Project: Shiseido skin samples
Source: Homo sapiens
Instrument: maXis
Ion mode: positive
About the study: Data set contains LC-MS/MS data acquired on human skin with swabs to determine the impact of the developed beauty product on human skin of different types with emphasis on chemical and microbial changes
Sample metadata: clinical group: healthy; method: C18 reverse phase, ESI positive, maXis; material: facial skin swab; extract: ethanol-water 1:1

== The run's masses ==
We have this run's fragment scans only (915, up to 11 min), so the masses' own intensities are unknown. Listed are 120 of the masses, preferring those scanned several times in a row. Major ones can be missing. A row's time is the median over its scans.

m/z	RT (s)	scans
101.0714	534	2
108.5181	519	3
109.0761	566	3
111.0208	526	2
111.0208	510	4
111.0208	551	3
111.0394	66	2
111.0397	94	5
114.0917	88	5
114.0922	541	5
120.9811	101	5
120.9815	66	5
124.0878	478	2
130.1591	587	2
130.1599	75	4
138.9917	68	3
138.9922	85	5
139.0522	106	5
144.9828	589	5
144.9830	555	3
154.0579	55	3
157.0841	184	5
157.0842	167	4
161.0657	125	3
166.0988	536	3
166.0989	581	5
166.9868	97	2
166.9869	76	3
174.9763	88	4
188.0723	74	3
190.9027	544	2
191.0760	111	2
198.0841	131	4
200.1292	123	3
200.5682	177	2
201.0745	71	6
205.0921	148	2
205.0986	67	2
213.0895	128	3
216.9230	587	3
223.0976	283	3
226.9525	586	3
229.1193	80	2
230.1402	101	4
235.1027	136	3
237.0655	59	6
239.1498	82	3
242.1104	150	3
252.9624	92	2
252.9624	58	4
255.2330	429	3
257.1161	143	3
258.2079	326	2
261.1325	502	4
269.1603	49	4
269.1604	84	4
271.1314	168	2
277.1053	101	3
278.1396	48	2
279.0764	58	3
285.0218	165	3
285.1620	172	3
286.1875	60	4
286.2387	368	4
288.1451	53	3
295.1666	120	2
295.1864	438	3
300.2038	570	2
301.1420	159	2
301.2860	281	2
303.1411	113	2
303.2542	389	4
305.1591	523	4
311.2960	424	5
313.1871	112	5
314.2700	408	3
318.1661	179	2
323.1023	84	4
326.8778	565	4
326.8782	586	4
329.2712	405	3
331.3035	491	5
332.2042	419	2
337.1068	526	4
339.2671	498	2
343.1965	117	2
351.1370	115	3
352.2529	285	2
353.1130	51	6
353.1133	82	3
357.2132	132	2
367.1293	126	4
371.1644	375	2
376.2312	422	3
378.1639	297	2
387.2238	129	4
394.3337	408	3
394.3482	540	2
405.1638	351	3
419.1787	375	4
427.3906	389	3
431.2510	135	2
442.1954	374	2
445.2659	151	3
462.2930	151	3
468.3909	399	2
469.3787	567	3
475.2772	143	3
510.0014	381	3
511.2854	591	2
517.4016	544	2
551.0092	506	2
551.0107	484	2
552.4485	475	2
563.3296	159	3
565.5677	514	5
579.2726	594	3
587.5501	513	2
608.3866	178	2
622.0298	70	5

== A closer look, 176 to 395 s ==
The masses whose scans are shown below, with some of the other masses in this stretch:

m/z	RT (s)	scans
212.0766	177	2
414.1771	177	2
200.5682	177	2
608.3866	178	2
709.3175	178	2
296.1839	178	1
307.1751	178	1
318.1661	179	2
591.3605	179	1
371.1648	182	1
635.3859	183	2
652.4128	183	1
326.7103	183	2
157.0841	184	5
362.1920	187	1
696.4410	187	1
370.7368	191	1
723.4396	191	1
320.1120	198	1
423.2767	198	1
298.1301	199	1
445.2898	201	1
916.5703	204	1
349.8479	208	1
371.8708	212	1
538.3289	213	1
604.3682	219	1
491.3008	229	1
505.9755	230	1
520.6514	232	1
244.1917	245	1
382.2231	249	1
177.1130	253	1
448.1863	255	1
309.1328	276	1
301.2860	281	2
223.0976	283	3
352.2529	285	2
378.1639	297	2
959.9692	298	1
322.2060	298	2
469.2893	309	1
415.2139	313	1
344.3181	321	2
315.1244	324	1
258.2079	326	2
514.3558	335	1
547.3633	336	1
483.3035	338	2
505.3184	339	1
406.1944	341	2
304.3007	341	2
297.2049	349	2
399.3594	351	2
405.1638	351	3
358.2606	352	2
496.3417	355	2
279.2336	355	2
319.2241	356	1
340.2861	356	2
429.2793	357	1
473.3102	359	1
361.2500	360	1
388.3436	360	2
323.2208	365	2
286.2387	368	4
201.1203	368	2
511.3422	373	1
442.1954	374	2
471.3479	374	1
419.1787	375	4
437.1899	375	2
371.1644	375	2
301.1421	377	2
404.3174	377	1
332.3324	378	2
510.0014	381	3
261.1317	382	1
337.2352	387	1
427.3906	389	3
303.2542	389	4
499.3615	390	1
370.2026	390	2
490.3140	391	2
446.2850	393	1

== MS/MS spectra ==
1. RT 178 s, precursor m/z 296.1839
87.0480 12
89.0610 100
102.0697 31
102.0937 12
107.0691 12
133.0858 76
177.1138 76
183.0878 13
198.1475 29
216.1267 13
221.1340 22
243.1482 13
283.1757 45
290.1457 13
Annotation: Tentative composition C16H26NO4+. This scan alone may not settle the call. Confidence 0.77.

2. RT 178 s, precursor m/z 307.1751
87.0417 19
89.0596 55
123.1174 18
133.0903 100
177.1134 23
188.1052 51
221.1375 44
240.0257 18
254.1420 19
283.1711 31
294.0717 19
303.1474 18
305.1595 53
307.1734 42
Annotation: Low-mass fragments fit 123.1174 C9H15+, 89.0596 C4H9O2+. Possible markers: 89.0596 (polyethylene glycol unit). No confident formula. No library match.

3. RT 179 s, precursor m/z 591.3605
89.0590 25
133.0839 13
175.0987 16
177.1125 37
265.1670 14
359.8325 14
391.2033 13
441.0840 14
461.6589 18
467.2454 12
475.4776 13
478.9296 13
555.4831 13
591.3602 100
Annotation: [M+H]+ of C26H54O14, probably HO-PEG13-OH, OCCOCCOCCOCCOCCOCCOCCOCCOCCOCCOCCOCCOCCO. Much of the strong signal is not assigned to this ion.

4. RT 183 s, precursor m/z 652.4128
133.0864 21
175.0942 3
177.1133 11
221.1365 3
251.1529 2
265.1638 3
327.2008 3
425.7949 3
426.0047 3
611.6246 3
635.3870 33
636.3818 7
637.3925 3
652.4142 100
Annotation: Precursor loses NH3 to 635.3870. Tentative composition C28H62NO15+. Confidence 0.86.

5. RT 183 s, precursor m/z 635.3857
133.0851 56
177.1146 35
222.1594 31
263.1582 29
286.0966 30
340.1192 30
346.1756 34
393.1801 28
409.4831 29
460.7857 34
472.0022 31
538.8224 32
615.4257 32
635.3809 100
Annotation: [M+H]+ of C28H58O15; a weak lead is HO-PEG14-OH, OCCOCCOCCOCCOCCOCCOCCOCCOCCOCCOCCOCCOCCOCCO or something close to it. Much of the strong signal is not assigned to this ion.

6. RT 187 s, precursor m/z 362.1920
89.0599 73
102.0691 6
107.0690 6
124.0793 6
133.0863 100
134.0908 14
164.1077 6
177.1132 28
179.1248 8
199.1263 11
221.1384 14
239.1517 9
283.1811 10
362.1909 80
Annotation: Low-mass fragments fit 107.0690 C4H11O3+, 89.0599 C4H9O2+. Possible markers: 89.0599 (polyethylene glycol unit). No confident formula. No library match.

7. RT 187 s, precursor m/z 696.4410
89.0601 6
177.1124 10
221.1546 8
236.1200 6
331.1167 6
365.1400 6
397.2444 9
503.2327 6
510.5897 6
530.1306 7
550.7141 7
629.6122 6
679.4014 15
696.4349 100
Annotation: Tentative composition C30H66NO16+. This scan alone may not settle the call.

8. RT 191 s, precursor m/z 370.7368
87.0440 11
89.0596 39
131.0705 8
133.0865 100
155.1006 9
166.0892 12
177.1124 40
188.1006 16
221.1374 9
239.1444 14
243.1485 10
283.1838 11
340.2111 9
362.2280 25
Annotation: Low-mass fragments fit 89.0596 C4H9O2+, 87.0440 C4H7O2+. Possible markers: 89.0596 (polyethylene glycol unit). No confident formula. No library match.

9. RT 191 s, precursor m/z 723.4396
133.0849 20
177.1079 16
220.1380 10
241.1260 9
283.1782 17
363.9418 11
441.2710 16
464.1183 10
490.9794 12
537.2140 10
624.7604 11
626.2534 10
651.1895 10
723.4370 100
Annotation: Tentative composition C32H67O17+. This scan alone may not settle the call.

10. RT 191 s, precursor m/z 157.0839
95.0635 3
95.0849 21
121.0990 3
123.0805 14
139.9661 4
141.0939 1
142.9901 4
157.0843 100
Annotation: Tentative composition C6H14NaO3+. This ion alone may not settle the call.

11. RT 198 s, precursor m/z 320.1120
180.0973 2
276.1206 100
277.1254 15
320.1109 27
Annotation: Precursor loses CO2 to 276.1206. Tentative composition C14H19NNaO6+. This ion alone may not settle the call. Confidence 0.76.

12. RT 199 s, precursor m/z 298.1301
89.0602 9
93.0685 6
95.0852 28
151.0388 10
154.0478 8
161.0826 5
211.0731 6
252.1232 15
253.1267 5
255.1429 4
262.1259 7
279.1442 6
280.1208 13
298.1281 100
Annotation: Precursor loses H2O to 280.1208, CH2O2 to 252.1232. Tentative composition C14H20NO6+. This scan alone may not settle the call. Confidence 0.76.

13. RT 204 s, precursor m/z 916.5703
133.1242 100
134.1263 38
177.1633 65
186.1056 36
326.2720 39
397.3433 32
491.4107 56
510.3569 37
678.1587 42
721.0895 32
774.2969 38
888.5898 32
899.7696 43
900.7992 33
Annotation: Tentative composition C40H86NO21+. This scan alone may not settle the call. Confidence 0.74.

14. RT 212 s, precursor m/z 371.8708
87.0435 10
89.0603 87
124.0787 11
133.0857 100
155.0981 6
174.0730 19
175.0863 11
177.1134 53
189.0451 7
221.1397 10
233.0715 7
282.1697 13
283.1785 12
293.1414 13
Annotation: Low-mass fragments fit 89.0603 C4H9O2+, 87.0435 C4H7O2+. Possible markers: 89.0603 (polyethylene glycol unit). No confident formula. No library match.

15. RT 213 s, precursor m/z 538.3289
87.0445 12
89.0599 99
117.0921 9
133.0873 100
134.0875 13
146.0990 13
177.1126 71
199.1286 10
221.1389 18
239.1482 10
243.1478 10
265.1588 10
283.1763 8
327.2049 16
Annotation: Low-mass fragments fit 89.0599 C4H9O2+, 87.0445 C4H7O2+. Possible markers: 89.0599 (polyethylene glycol unit). No confident formula. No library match.

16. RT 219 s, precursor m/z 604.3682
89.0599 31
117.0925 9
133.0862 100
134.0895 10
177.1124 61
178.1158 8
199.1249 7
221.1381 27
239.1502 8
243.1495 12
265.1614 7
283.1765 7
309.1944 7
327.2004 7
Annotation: Low-mass fragments fit 89.0599 C4H9O2+. Possible markers: 89.0599 (polyethylene glycol unit). No confident formula. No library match.

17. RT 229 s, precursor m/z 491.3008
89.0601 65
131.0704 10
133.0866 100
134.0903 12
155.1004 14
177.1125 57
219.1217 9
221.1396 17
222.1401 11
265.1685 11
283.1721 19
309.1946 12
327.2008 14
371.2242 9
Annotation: Low-mass fragments fit 89.0601 C4H9O2+. Possible markers: 89.0601 (polyethylene glycol unit). No confident formula. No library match.

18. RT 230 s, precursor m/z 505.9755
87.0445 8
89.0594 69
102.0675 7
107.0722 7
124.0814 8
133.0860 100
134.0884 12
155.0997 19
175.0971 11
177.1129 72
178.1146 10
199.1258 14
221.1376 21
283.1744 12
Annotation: Low-mass fragments fit 89.0594 C4H9O2+, 87.0445 C4H7O2+. Possible markers: 89.0594 (polyethylene glycol unit). No confident formula. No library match.

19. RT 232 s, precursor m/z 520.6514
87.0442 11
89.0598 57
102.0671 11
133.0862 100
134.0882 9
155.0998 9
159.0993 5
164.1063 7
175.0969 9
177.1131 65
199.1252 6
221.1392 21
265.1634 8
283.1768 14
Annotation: Low-mass fragments fit 89.0598 C4H9O2+, 87.0442 C4H7O2+. Possible markers: 89.0598 (polyethylene glycol unit). No confident formula. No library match.

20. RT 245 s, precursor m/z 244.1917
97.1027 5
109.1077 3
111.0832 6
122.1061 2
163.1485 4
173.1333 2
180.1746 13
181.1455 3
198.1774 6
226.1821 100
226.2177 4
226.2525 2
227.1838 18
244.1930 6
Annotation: Likely formula C13H25NO3 ([M+H]+, ion C13H26NO3+). Confidence 0.97.

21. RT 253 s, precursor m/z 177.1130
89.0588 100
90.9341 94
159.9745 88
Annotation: Tentative composition C8H17O4+.

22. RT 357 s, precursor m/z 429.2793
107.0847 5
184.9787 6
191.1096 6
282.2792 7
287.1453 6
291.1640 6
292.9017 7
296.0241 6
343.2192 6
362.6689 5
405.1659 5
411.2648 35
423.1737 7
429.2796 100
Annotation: Tentative formulas, best first: C22H41N2O4S+, score 0.23. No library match.

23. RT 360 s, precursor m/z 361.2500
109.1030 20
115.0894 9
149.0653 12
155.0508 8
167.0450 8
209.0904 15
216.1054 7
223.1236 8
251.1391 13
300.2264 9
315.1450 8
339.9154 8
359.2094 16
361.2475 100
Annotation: Low-mass fragments fit 109.1030 C8H13+. No confident formula. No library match.

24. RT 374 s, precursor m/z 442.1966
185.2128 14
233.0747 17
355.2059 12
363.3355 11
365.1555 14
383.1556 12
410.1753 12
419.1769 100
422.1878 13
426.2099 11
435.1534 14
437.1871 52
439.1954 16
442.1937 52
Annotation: Precursor loses HF to 422.1878. No confident formula. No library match.

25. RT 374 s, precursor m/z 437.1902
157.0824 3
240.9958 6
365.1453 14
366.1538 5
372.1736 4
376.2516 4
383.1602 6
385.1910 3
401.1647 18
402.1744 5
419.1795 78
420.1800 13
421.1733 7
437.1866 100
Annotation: Precursor loses H2O to 419.1795. Tentative formulas, best first: C19H30N2NaO8+, score 0.76. Top candidate: [M+Na]+ of C19H30N2O8. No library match.

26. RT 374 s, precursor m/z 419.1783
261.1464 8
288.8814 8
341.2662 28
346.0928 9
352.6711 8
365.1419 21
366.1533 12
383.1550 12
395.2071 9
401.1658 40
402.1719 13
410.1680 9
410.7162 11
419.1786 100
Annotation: Precursor loses H2O to 401.1658, 2 H2O to 383.1550. No confident formula. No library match.

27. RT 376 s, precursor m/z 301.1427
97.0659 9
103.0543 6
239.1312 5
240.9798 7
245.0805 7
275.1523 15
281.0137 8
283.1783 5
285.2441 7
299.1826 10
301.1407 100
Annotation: Precursor loses C4H8 to 245.0805. Composition C16H22NaO4+; not identified further. This ion alone may not settle the call.

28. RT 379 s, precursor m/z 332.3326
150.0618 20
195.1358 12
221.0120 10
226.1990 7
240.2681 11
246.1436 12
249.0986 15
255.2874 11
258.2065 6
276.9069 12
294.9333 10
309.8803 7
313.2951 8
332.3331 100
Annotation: Tentative composition C23H42N+. This scan alone may not settle the call.

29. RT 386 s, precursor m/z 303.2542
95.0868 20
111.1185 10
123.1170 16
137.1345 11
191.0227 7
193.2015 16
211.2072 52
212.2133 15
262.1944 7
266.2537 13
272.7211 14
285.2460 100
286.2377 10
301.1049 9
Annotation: Precursor loses H2O to 285.2460. Tentatively the lipid MG 14:0 (C17H34O4, [M+H]+). Confidence 0.51.

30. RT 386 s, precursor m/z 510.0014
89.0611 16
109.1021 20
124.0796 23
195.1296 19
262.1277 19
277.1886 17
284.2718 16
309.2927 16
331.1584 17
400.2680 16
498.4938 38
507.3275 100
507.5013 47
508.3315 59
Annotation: Low-mass fragments fit 109.1021 C8H13+, 89.0611 C4H9O2+. Possible markers: 89.0611 (polyethylene glycol unit). No confident formula. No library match.

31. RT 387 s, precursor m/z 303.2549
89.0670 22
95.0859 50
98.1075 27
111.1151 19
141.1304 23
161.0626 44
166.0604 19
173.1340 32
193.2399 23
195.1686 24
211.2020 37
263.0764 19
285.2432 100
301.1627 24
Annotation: Precursor loses H2O to 285.2432. Tentatively the lipid MG 14:0 (C17H34O4, [M+H]+). Much of the strong signal is not assigned to this ion.

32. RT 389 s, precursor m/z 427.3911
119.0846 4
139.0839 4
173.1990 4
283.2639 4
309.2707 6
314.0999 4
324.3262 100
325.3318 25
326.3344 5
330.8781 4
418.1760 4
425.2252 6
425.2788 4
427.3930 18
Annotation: [M+H]+ of C25H50N2O3; a weak lead is carboxymethyl-dimethyl-[3-(octadecanoylamino)propyl]azanium, CCCCCCCCCCCCCCCCCC(=O)NCCC[N+](C)(C)CC(=O)[O-] or something close to it. Confidence 0.56.

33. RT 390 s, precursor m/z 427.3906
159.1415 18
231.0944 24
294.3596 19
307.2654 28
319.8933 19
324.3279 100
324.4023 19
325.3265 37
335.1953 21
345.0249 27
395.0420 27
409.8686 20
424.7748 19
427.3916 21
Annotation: Tentative composition C25H51N2O3+. Much of the strong signal is not assigned to this ion.

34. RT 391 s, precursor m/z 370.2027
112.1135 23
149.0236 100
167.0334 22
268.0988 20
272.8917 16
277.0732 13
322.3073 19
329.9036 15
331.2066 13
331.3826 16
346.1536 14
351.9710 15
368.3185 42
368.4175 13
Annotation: Tentative composition C22H28NO4+.

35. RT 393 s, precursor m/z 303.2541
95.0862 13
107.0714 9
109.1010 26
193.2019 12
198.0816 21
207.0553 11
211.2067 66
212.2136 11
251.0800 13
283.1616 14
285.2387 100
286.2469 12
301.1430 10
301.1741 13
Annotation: Composition C17H35O4+; not identified further. Much of the strong signal is not assigned to this ion.

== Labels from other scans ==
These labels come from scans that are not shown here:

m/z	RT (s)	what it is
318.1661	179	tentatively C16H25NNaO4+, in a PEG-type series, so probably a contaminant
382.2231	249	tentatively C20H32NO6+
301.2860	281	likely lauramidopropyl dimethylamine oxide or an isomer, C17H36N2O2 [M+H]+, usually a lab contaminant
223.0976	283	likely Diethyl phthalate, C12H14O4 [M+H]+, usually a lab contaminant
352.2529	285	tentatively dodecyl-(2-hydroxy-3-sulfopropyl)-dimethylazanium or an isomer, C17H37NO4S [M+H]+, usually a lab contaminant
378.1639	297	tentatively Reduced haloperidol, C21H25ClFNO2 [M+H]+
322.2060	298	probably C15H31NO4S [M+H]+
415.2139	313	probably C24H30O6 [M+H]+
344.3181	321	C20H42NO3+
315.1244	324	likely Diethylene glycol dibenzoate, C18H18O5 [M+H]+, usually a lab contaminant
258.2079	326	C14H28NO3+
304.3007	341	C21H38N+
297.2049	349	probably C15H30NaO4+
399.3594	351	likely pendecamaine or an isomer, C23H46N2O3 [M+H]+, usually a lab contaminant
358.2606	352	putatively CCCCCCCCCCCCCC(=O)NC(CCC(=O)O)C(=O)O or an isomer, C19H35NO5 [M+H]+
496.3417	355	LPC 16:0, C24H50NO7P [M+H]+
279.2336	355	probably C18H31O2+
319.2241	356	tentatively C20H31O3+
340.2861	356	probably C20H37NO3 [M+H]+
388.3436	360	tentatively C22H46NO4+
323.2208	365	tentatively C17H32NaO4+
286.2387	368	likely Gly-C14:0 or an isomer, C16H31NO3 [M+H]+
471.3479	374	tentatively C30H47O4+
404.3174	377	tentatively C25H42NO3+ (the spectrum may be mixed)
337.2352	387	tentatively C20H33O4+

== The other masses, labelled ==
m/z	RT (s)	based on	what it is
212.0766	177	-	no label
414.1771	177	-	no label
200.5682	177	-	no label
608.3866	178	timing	probably [M+NH4]+ of the molecule that gives 591.3605 (likely HO-PEG13-OH), usually a lab contaminant
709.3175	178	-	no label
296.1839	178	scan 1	tentatively C16H26NO4+
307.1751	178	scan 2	no label
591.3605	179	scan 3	likely HO-PEG13-OH, C26H54O14 [M+H]+ (the spectrum may be mixed), usually a lab contaminant
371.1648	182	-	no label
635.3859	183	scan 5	tentatively HO-PEG14-OH or an isomer, C28H58O15 [M+H]+ (the spectrum may be mixed), usually a lab contaminant
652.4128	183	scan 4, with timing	probably [M+NH4]+ of the molecule that gives 635.3859 (tentatively HO-PEG14-OH or an isomer), usually a lab contaminant
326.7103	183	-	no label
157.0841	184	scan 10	tentatively C6H14NaO3+
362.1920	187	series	likely a PEG-type polymer or detergent, one of a series with steps of C2H4O
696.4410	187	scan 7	tentatively C30H66NO16+
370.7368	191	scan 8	no label
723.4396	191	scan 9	tentatively C32H67O17+
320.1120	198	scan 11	tentatively C14H19NNaO6+
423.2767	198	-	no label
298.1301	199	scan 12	tentatively C14H20NO6+
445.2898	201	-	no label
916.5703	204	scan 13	tentatively C40H86NO21+
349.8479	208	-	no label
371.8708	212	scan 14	no label
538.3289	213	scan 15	no label
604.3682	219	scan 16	no label
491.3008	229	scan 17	no label
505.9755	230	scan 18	no label
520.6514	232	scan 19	no label
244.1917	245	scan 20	probably C13H25NO3 [M+H]+
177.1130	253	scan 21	tentatively C8H17O4+
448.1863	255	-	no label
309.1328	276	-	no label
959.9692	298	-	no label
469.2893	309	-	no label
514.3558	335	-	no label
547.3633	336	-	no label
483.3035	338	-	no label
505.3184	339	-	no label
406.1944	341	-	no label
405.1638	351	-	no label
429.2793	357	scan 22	no label
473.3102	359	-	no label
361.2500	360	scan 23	no label
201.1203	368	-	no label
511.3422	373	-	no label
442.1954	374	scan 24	no label
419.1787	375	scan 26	no label
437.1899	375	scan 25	no label
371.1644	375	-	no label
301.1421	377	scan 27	probably C16H22NaO4+
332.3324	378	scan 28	tentatively C23H42N+
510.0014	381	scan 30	no label
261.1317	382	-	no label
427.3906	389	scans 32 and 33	tentatively carboxymethyl-dimethyl-[3-(octadecanoylamino)propyl]azanium or an isomer, C25H50N2O3 [M+H]+, usually a lab contaminant
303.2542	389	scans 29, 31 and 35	tentatively MG 14:0, C17H34O4 [M+H]+
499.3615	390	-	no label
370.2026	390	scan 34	tentatively C22H28NO4+
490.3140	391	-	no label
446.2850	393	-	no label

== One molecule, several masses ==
- At 179 s, 2 masses probably come from one molecule, likely HO-PEG13-OH (C26H54O14), usually a lab contaminant: 591.3605 [M+H]+ and 608.3866 [M+NH4]+.
- At 183 s, 2 masses probably come from one molecule, tentatively HO-PEG14-OH or an isomer (C28H58O15), usually a lab contaminant: 635.3859 [M+H]+ and 652.4128 [M+NH4]+.